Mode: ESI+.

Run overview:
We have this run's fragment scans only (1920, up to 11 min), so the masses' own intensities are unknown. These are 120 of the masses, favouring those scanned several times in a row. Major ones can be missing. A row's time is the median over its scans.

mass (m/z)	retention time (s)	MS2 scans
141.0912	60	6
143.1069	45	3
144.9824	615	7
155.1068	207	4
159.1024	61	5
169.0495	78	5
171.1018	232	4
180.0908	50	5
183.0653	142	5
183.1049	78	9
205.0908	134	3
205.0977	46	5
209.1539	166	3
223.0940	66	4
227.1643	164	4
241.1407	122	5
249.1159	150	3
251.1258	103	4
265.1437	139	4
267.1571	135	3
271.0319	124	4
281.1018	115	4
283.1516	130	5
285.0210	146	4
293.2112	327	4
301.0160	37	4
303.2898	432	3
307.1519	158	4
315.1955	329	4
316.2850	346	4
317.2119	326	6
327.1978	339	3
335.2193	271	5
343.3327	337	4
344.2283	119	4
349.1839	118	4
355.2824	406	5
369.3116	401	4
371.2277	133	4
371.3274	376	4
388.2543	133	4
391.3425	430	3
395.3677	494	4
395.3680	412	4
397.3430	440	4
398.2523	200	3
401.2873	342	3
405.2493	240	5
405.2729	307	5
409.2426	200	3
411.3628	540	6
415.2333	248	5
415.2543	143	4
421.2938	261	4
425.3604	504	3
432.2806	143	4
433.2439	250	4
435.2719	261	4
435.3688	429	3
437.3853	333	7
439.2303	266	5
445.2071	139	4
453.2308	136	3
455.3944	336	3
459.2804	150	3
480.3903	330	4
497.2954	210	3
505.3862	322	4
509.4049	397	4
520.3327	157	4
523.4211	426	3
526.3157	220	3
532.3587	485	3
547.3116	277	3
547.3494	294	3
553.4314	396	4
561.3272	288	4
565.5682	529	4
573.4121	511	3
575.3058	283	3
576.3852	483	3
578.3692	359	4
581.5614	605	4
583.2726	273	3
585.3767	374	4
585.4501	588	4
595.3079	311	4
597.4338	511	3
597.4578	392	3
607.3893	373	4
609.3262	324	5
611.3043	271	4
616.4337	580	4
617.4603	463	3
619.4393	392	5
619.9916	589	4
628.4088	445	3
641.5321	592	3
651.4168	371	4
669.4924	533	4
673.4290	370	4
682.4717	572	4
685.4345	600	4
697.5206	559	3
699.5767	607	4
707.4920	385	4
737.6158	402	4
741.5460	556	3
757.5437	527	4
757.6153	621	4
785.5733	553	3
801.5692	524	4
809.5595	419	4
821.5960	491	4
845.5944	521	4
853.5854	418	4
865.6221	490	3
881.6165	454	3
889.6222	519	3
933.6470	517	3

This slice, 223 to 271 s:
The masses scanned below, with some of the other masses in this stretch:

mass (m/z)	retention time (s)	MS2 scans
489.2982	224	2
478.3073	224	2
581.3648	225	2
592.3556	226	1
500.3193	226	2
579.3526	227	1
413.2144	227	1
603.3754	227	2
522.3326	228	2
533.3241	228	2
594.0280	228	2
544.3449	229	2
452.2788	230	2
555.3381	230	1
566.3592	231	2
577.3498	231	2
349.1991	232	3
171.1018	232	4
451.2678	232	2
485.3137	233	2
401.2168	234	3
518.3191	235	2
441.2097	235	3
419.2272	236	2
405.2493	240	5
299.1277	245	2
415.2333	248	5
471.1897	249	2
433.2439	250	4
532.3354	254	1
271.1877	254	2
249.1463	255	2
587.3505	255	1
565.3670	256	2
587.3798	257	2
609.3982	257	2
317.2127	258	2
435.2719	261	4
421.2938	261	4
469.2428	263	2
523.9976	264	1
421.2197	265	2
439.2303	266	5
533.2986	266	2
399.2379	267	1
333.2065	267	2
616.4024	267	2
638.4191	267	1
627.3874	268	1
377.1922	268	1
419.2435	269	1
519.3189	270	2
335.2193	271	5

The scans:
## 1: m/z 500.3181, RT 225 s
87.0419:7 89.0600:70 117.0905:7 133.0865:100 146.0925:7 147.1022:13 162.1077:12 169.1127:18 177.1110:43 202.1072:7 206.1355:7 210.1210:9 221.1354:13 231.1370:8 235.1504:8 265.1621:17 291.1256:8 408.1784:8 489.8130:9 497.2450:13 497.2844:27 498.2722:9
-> Fragments with one fitting formula: 147.1022 C7H15O3+, 146.0925 C5H12N3O2+, 89.0600 C4H9O2+. No formula scored well. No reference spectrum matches.

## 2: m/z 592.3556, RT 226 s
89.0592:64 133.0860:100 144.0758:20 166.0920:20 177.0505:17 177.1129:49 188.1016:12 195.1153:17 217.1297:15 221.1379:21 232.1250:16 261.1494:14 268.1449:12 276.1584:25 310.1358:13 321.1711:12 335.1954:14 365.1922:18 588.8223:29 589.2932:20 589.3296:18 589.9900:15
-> Fragments with one fitting formula: 89.0592 C4H9O2+. No formula scored well. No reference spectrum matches.

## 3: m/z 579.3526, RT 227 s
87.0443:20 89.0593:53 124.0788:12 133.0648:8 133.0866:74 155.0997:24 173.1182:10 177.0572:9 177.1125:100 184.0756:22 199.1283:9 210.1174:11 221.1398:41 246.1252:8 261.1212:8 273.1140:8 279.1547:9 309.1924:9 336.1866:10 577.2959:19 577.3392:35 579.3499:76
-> Ion formula probably C32H51O9+. A better scan would help confirm this.
Peak formulas, by exact mass: 579.3499 C32H51O9+ (precursor); 309.1924 C14H29O7+; 173.1182 C9H17O3+; 133.0648 C9H9O+; 87.0443 C4H7O2+

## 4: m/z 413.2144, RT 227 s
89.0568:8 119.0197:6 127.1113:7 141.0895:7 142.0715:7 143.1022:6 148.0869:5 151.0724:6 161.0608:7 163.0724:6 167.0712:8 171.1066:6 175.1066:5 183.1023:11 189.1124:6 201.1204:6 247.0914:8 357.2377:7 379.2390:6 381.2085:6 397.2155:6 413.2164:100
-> Ion formula C19H34NaO8+; adduct and structure open. This ion alone may not settle the call.

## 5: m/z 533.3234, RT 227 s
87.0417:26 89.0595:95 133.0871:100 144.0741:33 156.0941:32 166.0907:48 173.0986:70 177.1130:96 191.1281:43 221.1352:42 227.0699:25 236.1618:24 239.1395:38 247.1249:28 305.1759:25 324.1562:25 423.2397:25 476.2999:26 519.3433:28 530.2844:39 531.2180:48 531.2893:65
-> Ion formula probably C27H50O8P+.

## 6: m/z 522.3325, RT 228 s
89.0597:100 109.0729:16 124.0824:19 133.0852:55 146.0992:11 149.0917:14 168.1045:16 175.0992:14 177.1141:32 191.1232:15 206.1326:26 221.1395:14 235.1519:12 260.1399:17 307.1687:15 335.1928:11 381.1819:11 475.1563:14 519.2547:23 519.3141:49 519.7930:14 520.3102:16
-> Fragments with one fitting formula: 149.0917 C5H13N2O3+, 89.0597 C4H9O2+. No formula scored well. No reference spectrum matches.

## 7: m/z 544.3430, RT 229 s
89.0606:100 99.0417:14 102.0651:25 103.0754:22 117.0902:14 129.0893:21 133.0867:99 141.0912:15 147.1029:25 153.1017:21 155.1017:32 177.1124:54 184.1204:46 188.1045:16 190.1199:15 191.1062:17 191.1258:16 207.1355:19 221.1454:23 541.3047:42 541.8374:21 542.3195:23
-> Fragments with one fitting formula: 141.0912 C8H13O2+, 103.0754 C5H11O2+. No formula scored well. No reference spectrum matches.

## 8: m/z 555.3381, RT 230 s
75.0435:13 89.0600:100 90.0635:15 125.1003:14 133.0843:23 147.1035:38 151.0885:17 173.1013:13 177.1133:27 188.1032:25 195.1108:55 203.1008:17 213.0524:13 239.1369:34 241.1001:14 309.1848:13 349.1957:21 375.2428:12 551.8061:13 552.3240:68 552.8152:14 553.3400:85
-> Ion formula probably C26H51O12+. A better scan would help confirm this. Some main peaks are unassigned, so the spectrum may be mixed.

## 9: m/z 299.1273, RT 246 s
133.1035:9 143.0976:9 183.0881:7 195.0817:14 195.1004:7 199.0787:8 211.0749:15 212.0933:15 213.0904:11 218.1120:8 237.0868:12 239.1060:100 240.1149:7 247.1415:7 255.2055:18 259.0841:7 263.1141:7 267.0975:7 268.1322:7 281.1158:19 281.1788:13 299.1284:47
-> Ion formula C18H19O4+; adduct and structure open.
Peak formulas, by exact mass: 299.1284 C18H19O4+ (precursor); 239.1060 C16H15O2+ (C2H4O2 lost); 213.0904 C14H13O2+ (C4H6O2 lost); 211.0749 C14H11O2+ (C4H8O2 lost)

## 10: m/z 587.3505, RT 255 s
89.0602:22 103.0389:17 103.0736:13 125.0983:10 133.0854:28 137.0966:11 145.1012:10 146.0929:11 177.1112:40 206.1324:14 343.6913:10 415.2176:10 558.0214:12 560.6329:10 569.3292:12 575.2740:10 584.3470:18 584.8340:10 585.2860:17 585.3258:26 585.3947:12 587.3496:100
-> Fragments with one fitting formula: 145.1012 C11H13+, 137.0966 C9H13O+, 103.0389 C4H7O3+, 89.0602 C4H9O2+. No formula scored well. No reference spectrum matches.

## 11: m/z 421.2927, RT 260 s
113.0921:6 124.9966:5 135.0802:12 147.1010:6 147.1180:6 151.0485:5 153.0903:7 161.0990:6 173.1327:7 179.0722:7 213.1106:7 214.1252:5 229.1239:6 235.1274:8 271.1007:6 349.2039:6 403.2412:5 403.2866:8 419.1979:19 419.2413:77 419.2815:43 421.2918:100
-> Fragments with one fitting formula: 173.1327 C13H17+. No formula scored well. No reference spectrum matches.

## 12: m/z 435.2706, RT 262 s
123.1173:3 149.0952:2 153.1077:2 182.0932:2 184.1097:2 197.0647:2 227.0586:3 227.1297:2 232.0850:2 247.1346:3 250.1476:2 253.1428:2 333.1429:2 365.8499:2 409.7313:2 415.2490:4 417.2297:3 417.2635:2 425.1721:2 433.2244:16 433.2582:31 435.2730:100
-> Ion formula probably C23H40NaO6+. A better scan would help confirm this.

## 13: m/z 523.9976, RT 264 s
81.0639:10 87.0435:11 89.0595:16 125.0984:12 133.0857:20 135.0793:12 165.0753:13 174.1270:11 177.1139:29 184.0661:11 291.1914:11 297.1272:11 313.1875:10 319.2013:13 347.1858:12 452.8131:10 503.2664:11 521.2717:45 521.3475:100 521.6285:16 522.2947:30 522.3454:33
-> Ion formula probably C10H17N5O14P3+. Some main peaks are unassigned, so the spectrum may be mixed.

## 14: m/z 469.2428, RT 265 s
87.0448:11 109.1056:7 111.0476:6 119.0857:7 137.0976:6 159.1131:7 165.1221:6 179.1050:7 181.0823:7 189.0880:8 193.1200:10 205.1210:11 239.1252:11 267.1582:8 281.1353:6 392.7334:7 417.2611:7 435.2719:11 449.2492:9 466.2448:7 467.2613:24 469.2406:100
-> Ion formula probably C23H34N4NaO5+. This ion alone may not settle the call.

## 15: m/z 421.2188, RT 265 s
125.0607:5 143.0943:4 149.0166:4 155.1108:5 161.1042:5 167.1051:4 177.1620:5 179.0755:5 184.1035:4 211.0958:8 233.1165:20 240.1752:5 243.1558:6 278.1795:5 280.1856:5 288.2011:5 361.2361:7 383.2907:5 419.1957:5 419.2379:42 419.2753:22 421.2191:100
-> Ion formula probably C21H34NaO7+. A better scan would help confirm this.

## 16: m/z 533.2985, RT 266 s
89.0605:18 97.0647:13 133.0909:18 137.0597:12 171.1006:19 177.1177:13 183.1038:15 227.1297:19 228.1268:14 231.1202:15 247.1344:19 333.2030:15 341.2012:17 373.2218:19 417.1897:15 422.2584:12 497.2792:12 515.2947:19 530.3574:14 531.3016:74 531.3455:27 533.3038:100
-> Precursor loses 2 H2O to 497.2792. Fragments with one fitting formula: 97.0647 C6H9O+. No formula scored well. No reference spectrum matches.

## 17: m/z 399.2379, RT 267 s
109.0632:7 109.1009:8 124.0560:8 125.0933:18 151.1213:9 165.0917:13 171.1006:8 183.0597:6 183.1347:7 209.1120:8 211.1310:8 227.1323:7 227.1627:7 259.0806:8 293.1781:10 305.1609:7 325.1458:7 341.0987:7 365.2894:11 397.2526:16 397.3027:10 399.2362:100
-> Ion formula probably C21H35O7+.

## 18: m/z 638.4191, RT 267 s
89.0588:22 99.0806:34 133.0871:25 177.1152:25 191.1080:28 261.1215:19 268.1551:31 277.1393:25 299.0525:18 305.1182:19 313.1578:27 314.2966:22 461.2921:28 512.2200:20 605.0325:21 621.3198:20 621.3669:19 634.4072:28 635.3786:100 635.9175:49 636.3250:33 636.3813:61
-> Fragments with one fitting formula: 99.0806 C6H11O+. No formula scored well. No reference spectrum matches.

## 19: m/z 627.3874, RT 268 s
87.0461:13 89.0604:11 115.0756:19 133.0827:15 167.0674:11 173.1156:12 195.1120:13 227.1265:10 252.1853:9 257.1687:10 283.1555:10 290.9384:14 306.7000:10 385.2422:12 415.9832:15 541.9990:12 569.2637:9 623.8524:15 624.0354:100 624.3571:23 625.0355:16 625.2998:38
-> Fragments with one fitting formula: 115.0756 C6H11O2+, 89.0604 C4H9O2+. No formula scored well. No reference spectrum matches.

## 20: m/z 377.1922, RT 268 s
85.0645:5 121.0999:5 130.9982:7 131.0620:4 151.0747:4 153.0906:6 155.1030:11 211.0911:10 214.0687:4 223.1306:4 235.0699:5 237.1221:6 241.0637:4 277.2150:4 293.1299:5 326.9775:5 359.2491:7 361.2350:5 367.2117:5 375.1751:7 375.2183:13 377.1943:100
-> Ion formula probably C19H30NaO6+. This ion alone may not settle the call.

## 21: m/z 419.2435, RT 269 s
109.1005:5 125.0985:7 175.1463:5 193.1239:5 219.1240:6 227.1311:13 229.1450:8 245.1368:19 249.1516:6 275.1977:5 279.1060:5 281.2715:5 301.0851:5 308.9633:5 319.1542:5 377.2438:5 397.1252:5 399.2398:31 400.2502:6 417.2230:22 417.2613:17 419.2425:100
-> Fragments with one fitting formula: 109.1005 C8H13+. No formula scored well. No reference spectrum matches.

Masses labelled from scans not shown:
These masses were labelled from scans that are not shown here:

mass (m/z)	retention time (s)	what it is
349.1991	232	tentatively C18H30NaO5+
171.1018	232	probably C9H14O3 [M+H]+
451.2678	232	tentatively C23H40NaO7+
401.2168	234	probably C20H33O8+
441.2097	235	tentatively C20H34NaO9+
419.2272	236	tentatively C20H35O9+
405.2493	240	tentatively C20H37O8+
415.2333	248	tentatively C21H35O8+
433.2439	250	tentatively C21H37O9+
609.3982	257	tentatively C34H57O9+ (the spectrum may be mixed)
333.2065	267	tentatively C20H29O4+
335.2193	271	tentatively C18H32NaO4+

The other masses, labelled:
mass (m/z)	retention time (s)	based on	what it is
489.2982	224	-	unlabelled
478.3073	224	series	probably a PEG-type polymer or detergent, one of a series with steps of C2H4O
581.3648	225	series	probably a PEG-type polymer or detergent, one of a series with steps of C2H4O
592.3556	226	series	probably a PEG-type polymer or detergent, one of a series with steps of C2H4O
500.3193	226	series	probably a PEG-type polymer or detergent, one of a series with steps of C2H4O
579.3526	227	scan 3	tentatively C32H51O9+
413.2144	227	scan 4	probably C19H34NaO8+
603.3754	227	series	probably a PEG-type polymer or detergent, one of a series with steps of C2H4O
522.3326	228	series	probably a PEG-type polymer or detergent, one of a series with steps of C2H4O
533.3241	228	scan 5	tentatively C27H50O8P+
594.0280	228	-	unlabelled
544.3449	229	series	probably a PEG-type polymer or detergent, one of a series with steps of C2H4O
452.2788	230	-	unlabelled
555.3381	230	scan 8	tentatively C26H51O12+ (the spectrum may be mixed)
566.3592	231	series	probably a PEG-type polymer or detergent, one of a series with steps of C2H4O
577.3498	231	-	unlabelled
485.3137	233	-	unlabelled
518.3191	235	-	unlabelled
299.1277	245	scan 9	C18H19O4+
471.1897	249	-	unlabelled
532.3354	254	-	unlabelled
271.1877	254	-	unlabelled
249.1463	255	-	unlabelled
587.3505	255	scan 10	unlabelled
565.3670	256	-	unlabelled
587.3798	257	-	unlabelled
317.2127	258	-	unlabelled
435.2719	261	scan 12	tentatively C23H40NaO6+
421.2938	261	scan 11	unlabelled
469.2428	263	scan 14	tentatively C23H34N4NaO5+
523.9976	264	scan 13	tentatively C10H17N5O14P3+ (the spectrum may be mixed)
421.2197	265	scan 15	tentatively C21H34NaO7+
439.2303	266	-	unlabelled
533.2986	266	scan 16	unlabelled
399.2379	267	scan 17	tentatively C21H35O7+
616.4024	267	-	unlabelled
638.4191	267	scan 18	unlabelled
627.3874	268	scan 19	unlabelled
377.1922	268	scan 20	tentatively C19H30NaO6+
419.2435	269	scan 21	unlabelled
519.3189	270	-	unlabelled